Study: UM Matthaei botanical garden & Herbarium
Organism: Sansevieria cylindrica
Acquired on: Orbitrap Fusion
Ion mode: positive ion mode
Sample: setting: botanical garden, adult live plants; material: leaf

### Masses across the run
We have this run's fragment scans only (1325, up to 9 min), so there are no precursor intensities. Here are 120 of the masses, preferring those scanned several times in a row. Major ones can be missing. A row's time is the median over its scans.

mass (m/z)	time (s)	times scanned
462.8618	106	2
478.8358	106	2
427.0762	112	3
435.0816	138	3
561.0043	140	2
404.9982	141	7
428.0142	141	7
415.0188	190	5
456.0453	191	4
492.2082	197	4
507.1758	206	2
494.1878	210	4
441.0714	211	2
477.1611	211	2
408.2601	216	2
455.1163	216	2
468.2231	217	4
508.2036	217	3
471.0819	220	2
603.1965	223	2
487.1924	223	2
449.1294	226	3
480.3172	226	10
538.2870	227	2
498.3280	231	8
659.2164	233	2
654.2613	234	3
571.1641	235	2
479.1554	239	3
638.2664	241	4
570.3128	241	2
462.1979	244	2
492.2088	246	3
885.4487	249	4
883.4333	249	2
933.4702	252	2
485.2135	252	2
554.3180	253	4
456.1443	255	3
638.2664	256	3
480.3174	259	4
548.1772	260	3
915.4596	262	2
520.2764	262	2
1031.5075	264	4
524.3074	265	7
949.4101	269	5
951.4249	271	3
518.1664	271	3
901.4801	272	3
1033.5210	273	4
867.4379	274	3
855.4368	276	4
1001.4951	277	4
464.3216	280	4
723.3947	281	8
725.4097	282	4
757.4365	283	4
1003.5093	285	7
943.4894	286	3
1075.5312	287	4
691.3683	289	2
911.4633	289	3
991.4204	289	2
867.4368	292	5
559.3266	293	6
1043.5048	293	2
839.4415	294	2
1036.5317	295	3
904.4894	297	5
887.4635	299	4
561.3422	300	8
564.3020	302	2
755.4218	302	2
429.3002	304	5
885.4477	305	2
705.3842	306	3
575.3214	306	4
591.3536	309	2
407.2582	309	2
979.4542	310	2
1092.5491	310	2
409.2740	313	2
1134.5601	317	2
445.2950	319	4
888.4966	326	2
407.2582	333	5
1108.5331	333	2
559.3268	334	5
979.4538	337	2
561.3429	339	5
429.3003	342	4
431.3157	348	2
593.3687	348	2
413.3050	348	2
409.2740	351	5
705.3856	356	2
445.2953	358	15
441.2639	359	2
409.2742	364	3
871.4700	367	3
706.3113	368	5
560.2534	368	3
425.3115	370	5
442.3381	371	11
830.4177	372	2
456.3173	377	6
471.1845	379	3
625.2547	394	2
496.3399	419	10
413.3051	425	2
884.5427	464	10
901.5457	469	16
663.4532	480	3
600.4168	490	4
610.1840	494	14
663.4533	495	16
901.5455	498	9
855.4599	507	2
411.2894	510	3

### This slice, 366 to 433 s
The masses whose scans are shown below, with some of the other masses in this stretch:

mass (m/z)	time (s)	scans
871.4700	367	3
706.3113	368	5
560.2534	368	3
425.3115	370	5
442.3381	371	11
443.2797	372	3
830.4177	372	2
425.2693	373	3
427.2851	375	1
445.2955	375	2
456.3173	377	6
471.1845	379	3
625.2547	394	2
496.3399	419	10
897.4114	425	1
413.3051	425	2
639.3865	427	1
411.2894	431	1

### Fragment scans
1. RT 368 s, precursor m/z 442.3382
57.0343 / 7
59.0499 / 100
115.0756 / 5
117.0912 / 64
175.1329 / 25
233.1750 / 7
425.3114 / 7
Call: [M+NH4]+ of C21H44O8, probably PPG (7), CC(O)COC(C)COC(C)COC(C)COC(C)COC(C)COC(C)CO. Class: Organooxygen compounds.
Assigned peaks:
57.0343 = C3H5O+
59.0499 = C3H7O+
115.0756 = C6H11O2+
117.0912 = C6H13O2+
175.1329 = C9H19O3+
233.1750 = C12H25O4+
425.3114 = C21H45O8+ loss of NH3
Chance of each structure for C21H44O8 [M+NH4]+:
PPG (7), CC(O)COC(C)COC(C)COC(C)COC(C)COC(C)COC(C)CO: 86%
CC(O)COCC(C)OCC(C)OCC(C)OCC(C)OCC(C)OCC(C)O: 3%
none of these: 11%

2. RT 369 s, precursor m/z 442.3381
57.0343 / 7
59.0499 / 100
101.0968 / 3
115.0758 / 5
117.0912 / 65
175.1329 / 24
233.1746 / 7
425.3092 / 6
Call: [M+NH4]+ of C21H44O8, probably PPG (7), CC(O)COC(C)COC(C)COC(C)COC(C)COC(C)COC(C)CO. Class: Organooxygen compounds.
Assigned peaks:
57.0343 = C3H5O+
59.0499 = C3H7O+
115.0758 = C6H11O2+
117.0912 = C6H13O2+
175.1329 = C9H19O3+
233.1746 = C12H25O4+
425.3092 = C21H45O8+ loss of NH3
Chance of each structure for C21H44O8 [M+NH4]+:
PPG (7), CC(O)COC(C)COC(C)COC(C)COC(C)COC(C)COC(C)CO: 86%
CC(O)COCC(C)OCC(C)OCC(C)OCC(C)OCC(C)OCC(C)O: 3%
none of these: 11%

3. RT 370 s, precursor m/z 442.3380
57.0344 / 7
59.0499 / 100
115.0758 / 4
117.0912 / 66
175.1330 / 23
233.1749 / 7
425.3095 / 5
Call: [M+NH4]+ of C21H44O8, probably PPG (7), CC(O)COC(C)COC(C)COC(C)COC(C)COC(C)COC(C)CO. Class: Organooxygen compounds.
Assigned peaks:
57.0344 = C3H5O+
59.0499 = C3H7O+
115.0758 = C6H11O2+
117.0912 = C6H13O2+
175.1330 = C9H19O3+
233.1749 = C12H25O4+
425.3095 = C21H45O8+ loss of NH3
Chance of each structure for C21H44O8 [M+NH4]+:
PPG (7), CC(O)COC(C)COC(C)COC(C)COC(C)COC(C)COC(C)CO: 86%
CC(O)COCC(C)OCC(C)OCC(C)OCC(C)OCC(C)OCC(C)O: 3%
none of these: 11%

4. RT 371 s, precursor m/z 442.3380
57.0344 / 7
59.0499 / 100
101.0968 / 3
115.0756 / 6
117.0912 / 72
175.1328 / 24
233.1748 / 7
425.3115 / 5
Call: [M+NH4]+ of C21H44O8, probably PPG (7), CC(O)COC(C)COC(C)COC(C)COC(C)COC(C)COC(C)CO. Class: Organooxygen compounds.
Assigned peaks:
57.0344 = C3H5O+
59.0499 = C3H7O+
115.0756 = C6H11O2+
117.0912 = C6H13O2+
175.1328 = C9H19O3+
233.1748 = C12H25O4+
425.3115 = C21H45O8+ loss of NH3
Chance of each structure for C21H44O8 [M+NH4]+:
PPG (7), CC(O)COC(C)COC(C)COC(C)COC(C)COC(C)COC(C)CO: 86%
CC(O)COCC(C)OCC(C)OCC(C)OCC(C)OCC(C)OCC(C)O: 3%
none of these: 11%

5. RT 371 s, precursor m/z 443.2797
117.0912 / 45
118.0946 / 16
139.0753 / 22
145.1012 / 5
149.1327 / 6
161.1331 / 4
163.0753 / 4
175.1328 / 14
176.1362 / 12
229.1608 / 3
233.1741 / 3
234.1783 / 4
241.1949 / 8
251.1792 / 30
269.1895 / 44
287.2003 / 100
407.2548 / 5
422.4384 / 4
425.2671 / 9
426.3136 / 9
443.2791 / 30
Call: Composition C27H39O5+; not identified further.
Assigned peaks:
117.0912 = C6H13O2+
139.0753 = C8H11O2+
145.1012 = C11H13+
149.1327 = C11H17+
175.1328 = C9H19O3+
241.1949 = C18H25+
251.1792 = C19H23+
269.1895 = C19H25O+
287.2003 = C19H27O2+
425.2671 = C27H37O4+ loss of H2O
443.2791 = C27H39O5+ precursor

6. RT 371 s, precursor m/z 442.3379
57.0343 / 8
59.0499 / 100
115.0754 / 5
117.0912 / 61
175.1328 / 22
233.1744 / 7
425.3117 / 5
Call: [M+NH4]+ of C21H44O8, probably PPG (7), CC(O)COC(C)COC(C)COC(C)COC(C)COC(C)COC(C)CO. Class: Organooxygen compounds.
Assigned peaks:
57.0343 = C3H5O+
59.0499 = C3H7O+
115.0754 = C6H11O2+
117.0912 = C6H13O2+
175.1328 = C9H19O3+
233.1744 = C12H25O4+
425.3117 = C21H45O8+ loss of NH3
Chance of each structure for C21H44O8 [M+NH4]+:
PPG (7), CC(O)COC(C)COC(C)COC(C)COC(C)COC(C)COC(C)CO: 86%
CC(O)COCC(C)OCC(C)OCC(C)OCC(C)OCC(C)OCC(C)O: 3%
none of these: 11%

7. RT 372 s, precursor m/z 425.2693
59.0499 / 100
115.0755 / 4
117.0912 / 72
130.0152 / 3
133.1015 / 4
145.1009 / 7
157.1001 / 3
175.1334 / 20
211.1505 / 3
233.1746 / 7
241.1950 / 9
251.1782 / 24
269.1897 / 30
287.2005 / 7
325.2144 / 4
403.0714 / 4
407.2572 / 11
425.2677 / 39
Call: Ion formula probably C27H37O4+.
Assigned peaks:
59.0499 = C3H7O+
115.0755 = C6H11O2+
117.0912 = C6H13O2+
133.1015 = C10H13+
145.1009 = C11H13+
175.1334 = C9H19O3+
233.1746 = C12H25O4+
241.1950 = C18H25+
269.1897 = C19H25O+
287.2005 = C19H27O2+
407.2572 = C27H35O3+ loss of H2O
425.2677 = C27H37O4+ precursor

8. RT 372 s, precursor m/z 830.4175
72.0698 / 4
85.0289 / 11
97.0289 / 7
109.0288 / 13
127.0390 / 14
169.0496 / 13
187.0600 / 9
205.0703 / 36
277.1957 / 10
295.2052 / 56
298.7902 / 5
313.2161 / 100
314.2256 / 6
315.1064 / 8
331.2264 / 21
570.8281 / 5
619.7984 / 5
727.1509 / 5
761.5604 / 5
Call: C40H64NO17+; most likely C40H60O17 as [M+NH4]+. No structure assigned. Class: Steroids and steroid derivatives.
Assigned peaks:
85.0289 = C4H5O2+
97.0289 = C5H5O2+
109.0288 = C6H5O2+
127.0390 = C6H7O3+
169.0496 = C8H9O4+
187.0600 = C8H11O5+
205.0703 = C8H13O6+
277.1957 = C21H25+
295.2052 = C21H27O+
313.2161 = C21H29O2+
315.1064 = C14H19O8+
331.2264 = C21H31O3+

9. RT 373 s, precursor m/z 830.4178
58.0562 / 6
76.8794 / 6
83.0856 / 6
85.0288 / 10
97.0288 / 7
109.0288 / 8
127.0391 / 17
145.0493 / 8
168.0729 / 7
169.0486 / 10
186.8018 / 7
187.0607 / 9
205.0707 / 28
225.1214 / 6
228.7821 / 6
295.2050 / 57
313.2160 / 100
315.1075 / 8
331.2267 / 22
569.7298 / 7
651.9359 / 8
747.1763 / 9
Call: C40H64NO17+; most likely C40H60O17 as [M+NH4]+. No structure assigned. Class: Steroids and steroid derivatives.
Assigned peaks:
83.0856 = C6H11+
85.0288 = C4H5O2+
97.0288 = C5H5O2+
109.0288 = C6H5O2+
127.0391 = C6H7O3+
145.0493 = C6H9O4+
187.0607 = C8H11O5+
205.0707 = C8H13O6+
295.2050 = C21H27O+
313.2160 = C21H29O2+
315.1075 = C14H19O8+
331.2267 = C21H31O3+

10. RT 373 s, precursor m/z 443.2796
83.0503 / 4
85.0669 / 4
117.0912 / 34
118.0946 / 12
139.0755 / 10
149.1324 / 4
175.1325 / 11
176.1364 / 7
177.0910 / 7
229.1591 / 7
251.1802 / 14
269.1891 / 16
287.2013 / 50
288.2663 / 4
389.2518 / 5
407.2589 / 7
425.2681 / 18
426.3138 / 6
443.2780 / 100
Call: Composition C27H39O5+; not identified further.
Assigned peaks:
117.0912 = C6H13O2+
139.0755 = C8H11O2+
149.1324 = C11H17+
175.1325 = C9H19O3+
177.0910 = C11H13O2+
229.1591 = C16H21O+
251.1802 = C19H23+
269.1891 = C19H25O+
287.2013 = C19H27O2+
407.2589 = C27H35O3+ loss of 2 H2O
425.2681 = C27H37O4+ loss of H2O
443.2780 = C27H39O5+ precursor

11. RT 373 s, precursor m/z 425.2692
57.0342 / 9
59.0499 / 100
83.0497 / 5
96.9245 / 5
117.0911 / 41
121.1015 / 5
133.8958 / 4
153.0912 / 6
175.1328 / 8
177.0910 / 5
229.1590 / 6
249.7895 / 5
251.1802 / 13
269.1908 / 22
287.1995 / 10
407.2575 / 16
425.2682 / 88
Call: Ion formula probably C27H37O4+.
Assigned peaks:
57.0342 = C3H5O+
59.0499 = C3H7O+
83.0497 = C5H7O+
117.0911 = C6H13O2+
121.1015 = C9H13+
153.0912 = C9H13O2+
175.1328 = C9H19O3+
177.0910 = C11H13O2+
229.1590 = C16H21O+
251.1802 = C19H23+
269.1908 = C19H25O+
287.1995 = C19H27O2+
407.2575 = C27H35O3+ loss of H2O
425.2682 = C27H37O4+ precursor

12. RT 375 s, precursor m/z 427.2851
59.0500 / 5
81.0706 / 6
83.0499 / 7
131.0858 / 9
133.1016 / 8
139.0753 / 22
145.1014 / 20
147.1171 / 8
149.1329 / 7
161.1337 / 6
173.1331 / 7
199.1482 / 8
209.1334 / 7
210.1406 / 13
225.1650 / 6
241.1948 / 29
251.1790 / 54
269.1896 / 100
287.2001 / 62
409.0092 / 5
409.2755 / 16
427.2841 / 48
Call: Composition C27H39O4+; not identified further. Class: Steroids and steroid derivatives.
Assigned peaks:
59.0500 = C3H7O+
81.0706 = C6H9+
83.0499 = C5H7O+
131.0858 = C10H11+
133.1016 = C10H13+
139.0753 = C8H11O2+
145.1014 = C11H13+
147.1171 = C11H15+
149.1329 = C11H17+
173.1331 = C13H17+
199.1482 = C15H19+
209.1334 = C16H17+
210.1406 = C16H18+•
225.1650 = C17H21+
241.1948 = C18H25+
251.1790 = C19H23+
269.1896 = C19H25O+
287.2001 = C19H27O2+
409.2755 = C27H37O3+ loss of H2O
427.2841 = C27H39O4+ precursor

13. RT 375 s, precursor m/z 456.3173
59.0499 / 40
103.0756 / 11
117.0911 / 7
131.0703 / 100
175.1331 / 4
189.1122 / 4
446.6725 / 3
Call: C21H46NO9+; most likely C21H42O9 as [M+NH4]+. No structure assigned. Class: Organooxygen compounds.
Assigned peaks:
59.0499 = C3H7O+
103.0756 = C5H11O2+
117.0911 = C6H13O2+
131.0703 = C6H11O3+
189.1122 = C9H17O4+
Chance of each structure for C21H42O9 [M+NH4]+:
CC(O)COC(C)COC(C)COC(C)COC(C)COC(C)COC(C)C(=O)O (in silico): 15%
CC(O)COC(C)COC(C)COC(C)COC(C)COC(C)COCCC(=O)O: 5%
none of these: 80%

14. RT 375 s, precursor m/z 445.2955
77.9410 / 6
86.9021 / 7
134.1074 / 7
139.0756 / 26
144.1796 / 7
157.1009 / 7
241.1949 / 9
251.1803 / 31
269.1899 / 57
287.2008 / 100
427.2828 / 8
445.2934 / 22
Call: C27H41O5+; most likely C27H40O5 as [M+H]+. No structure assigned. Class: Steroids and steroid derivatives.
Assigned peaks:
139.0756 = C8H11O2+
157.1009 = C12H13+
241.1949 = C18H25+
251.1803 = C19H23+
269.1899 = C19H25O+
287.2008 = C19H27O2+
427.2828 = C27H39O4+ loss of H2O
445.2934 = C27H41O5+ precursor
Chance of each structure for C27H40O5 [M+H]+:
C=C1COC2(OC3CC4C5CC=C6CC(O)CC(O)C6(C)C5CCC4(C)C3C2C)C(O)C1: 14%
none of these: 86%

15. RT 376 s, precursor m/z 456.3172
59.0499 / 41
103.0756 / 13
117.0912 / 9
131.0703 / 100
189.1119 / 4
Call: C21H46NO9+; most likely C21H42O9 as [M+NH4]+. No structure assigned.
Assigned peaks:
59.0499 = C3H7O+
103.0756 = C5H11O2+
117.0912 = C6H13O2+
131.0703 = C6H11O3+
189.1119 = C9H17O4+
Chance of each structure for C21H42O9 [M+NH4]+:
CC(O)COC(C)COC(C)COC(C)COC(C)COC(C)COC(C)C(=O)O (in silico): 15%
CC(O)COC(C)COC(C)COC(C)COC(C)COC(C)COCCC(=O)O: 5%
none of these: 80%

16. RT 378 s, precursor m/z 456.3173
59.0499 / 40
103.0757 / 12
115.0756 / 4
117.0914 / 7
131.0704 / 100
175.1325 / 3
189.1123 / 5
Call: C21H46NO9+; most likely C21H42O9 as [M+NH4]+. No structure assigned. Class: Organooxygen compounds.
Assigned peaks:
59.0499 = C3H7O+
103.0757 = C5H11O2+
115.0756 = C6H11O2+
117.0914 = C6H13O2+
131.0704 = C6H11O3+
189.1123 = C9H17O4+
Chance of each structure for C21H42O9 [M+NH4]+:
CC(O)COC(C)COC(C)COC(C)COC(C)COC(C)COC(C)C(=O)O (in silico): 15%
CC(O)COC(C)COC(C)COC(C)COC(C)COC(C)COCCC(=O)O: 5%
none of these: 80%

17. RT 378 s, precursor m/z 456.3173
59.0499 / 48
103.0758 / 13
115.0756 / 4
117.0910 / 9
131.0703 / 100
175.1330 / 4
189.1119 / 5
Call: C21H46NO9+; most likely C21H42O9 as [M+NH4]+. No structure assigned.
Assigned peaks:
59.0499 = C3H7O+
103.0758 = C5H11O2+
117.0910 = C6H13O2+
131.0703 = C6H11O3+
189.1119 = C9H17O4+
Chance of each structure for C21H42O9 [M+NH4]+:
CC(O)COC(C)COC(C)COC(C)COC(C)COC(C)COC(C)C(=O)O (in silico): 15%
CC(O)COC(C)COC(C)COC(C)COC(C)COC(C)COCCC(=O)O: 5%
none of these: 80%

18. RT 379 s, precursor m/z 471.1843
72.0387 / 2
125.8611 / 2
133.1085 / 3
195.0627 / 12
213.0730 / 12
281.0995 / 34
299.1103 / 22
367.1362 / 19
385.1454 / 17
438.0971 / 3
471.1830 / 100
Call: [M+Na]+ of C20H32O11, probably CC(O)CC(=O)OC(C)CC(=O)OC(C)CC(=O)OC(C)CC(=O)OC(C)CC(=O)O. Class: Carboxylic acids and derivatives.
Assigned peaks:
195.0627 = C8H12NaO4+
213.0730 = C8H14NaO5+
281.0995 = C12H18NaO6+
299.1103 = C12H20NaO7+
367.1362 = C16H24NaO8+
385.1454 = C16H26NaO9+ loss of C4H6O2
471.1830 = C20H32NaO11+ precursor
Chance of each structure for C20H32O11 [M+Na]+:
CC(O)CC(=O)OC(C)CC(=O)OC(C)CC(=O)OC(C)CC(=O)OC(C)CC(=O)O: 78%
none of these: 22%

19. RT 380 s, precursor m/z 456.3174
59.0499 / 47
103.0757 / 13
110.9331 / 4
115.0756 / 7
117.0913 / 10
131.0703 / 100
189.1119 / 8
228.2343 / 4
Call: C21H46NO9+; most likely C21H42O9 as [M+NH4]+. No structure assigned. Class: Organooxygen compounds.
Assigned peaks:
59.0499 = C3H7O+
103.0757 = C5H11O2+
115.0756 = C6H11O2+
117.0913 = C6H13O2+
131.0703 = C6H11O3+
189.1119 = C9H17O4+
Chance of each structure for C21H42O9 [M+NH4]+:
CC(O)COC(C)COC(C)COC(C)COC(C)COC(C)COC(C)C(=O)O (in silico): 15%
CC(O)COC(C)COC(C)COC(C)COC(C)COC(C)COCCC(=O)O: 5%
none of these: 80%

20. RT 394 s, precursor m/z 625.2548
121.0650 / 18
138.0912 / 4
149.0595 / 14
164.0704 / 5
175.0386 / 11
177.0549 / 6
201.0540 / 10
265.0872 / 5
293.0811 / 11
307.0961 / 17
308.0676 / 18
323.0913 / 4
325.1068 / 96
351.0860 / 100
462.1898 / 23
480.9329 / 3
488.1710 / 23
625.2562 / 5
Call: [M+H]+ of C36H36N2O8; probably Grossamide or its isomer, COc1cc(C2Oc3c(OC)cc(C=CC(=O)NCCc4ccc(O)cc4)cc3C2C(=O)NCCc2ccc(O)cc2)ccc1O or a near isomer.
Assigned peaks:
121.0650 = C8H9O+
138.0912 = C8H12NO+
149.0595 = C9H9O2+
164.0704 = C9H10NO2+
175.0386 = C10H7O3+
177.0549 = C10H9O3+
201.0540 = C12H9O3+
265.0872 = C17H13O3+
293.0811 = C18H13O4+
307.0961 = C19H15O4+
308.0676 = C18H12O5+•
325.1068 = C19H17O5+
351.0860 = C20H15O6+
462.1898 = C27H28NO6+
488.1710 = C28H26NO7+
625.2562 = C36H37N2O8+ precursor
Chance of each structure for C36H36N2O8 [M+H]+:
Grossamide or its isomer, COc1cc(C2Oc3c(OC)cc(C=CC(=O)NCCc4ccc(O)cc4)cc3C2C(=O)NCCc2ccc(O)cc2)ccc1O: 37%
COc1cc(C=C(C(=O)NCCc2ccc(O)cc2)C(=Cc2ccc(O)c(OC)c2)C(=O)NCCc2ccc(O)cc2)ccc1O: 5%
COc1cc(O)cc(C2Oc3c(OC)cc(C=CC(=O)NCCc4ccc(O)cc4)cc3C2C(=O)NCCc2ccc(O)cc2)c1: 3%
none of these: 55%

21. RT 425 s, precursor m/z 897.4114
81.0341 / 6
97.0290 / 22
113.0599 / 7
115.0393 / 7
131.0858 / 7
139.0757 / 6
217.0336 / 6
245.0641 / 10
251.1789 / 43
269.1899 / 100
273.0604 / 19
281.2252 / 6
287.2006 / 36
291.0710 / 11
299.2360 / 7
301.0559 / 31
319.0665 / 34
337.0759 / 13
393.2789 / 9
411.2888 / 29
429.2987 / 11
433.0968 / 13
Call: Small ions: 131.0858 C10H11+, 115.0393 C5H7O3+, 113.0599 C6H9O2+, 97.0290 C5H5O2+, 81.0341 C5H5O+.

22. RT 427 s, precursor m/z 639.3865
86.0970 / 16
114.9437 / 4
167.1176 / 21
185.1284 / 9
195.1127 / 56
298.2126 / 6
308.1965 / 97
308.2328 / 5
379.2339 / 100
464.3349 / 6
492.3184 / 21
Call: Ion formula probably C34H51N6O6+. Class: Carboxylic acids and derivatives.
Assigned peaks:
86.0970 = C5H12N+
167.1176 = C9H15N2O+
185.1284 = C9H17N2O2+
195.1127 = C10H15N2O2+
298.2126 = C15H28N3O3+
308.1965 = C16H26N3O3+
308.2328 = C17H30N3O2+
379.2339 = C19H31N4O4+
492.3184 = C25H42N5O5+

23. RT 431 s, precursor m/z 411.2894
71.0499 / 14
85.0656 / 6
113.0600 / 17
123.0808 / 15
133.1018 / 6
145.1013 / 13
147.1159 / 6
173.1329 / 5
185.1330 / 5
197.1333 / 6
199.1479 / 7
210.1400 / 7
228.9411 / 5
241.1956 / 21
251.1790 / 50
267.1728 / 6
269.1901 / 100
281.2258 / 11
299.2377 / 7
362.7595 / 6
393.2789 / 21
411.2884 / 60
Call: Composition C27H39O3+; not identified further.
Assigned peaks:
71.0499 = C4H7O+
85.0656 = C5H9O+
113.0600 = C6H9O2+
123.0808 = C8H11O+
133.1018 = C10H13+
145.1013 = C11H13+
173.1329 = C13H17+
185.1330 = C14H17+
197.1333 = C15H17+
199.1479 = C15H19+
241.1956 = C18H25+
251.1790 = C19H23+
269.1901 = C19H25O+
281.2258 = C21H29+
299.2377 = C21H31O+
393.2789 = C27H37O2+ loss of H2O
411.2884 = C27H39O3+ precursor

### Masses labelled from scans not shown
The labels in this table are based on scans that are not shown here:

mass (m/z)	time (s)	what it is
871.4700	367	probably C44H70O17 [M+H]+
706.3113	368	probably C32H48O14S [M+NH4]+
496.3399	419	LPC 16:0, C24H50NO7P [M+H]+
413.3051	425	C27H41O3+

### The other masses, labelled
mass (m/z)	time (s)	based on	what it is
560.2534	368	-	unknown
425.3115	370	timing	probably [M+H]+ of the molecule that gives 442.3381 (likely PPG (7)), usually a lab contaminant
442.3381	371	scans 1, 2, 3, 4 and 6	likely PPG (7), C21H44O8 [M+NH4]+, usually a lab contaminant
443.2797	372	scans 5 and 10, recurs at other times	C27H39O5+ (perhaps background, or a peak's tail)
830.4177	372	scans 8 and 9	probably C40H60O17 [M+NH4]+
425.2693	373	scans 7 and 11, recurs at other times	tentatively C27H37O4+ (perhaps background, or a peak's tail)
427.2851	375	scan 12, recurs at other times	C27H39O4+ (perhaps background, or a peak's tail)
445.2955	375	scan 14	probably C27H40O5 [M+H]+
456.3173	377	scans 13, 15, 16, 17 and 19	probably C21H42O9 [M+NH4]+
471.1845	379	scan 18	likely CC(O)CC(=O)OC(C)CC(=O)OC(C)CC(=O)OC(C)CC(=O)OC(C)CC(=O)O, C20H32O11 [M+Na]+
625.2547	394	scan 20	likely Grossamide or its isomer, C36H36N2O8 [M+H]+
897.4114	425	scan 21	unknown
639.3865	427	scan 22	tentatively C34H51N6O6+
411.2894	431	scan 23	C27H39O3+

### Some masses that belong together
- At 371 s, 2 masses probably come from one molecule, likely PPG (7) (C21H44O8), usually a lab contaminant: 442.3381 [M+NH4]+ and 425.3115 [M+H]+.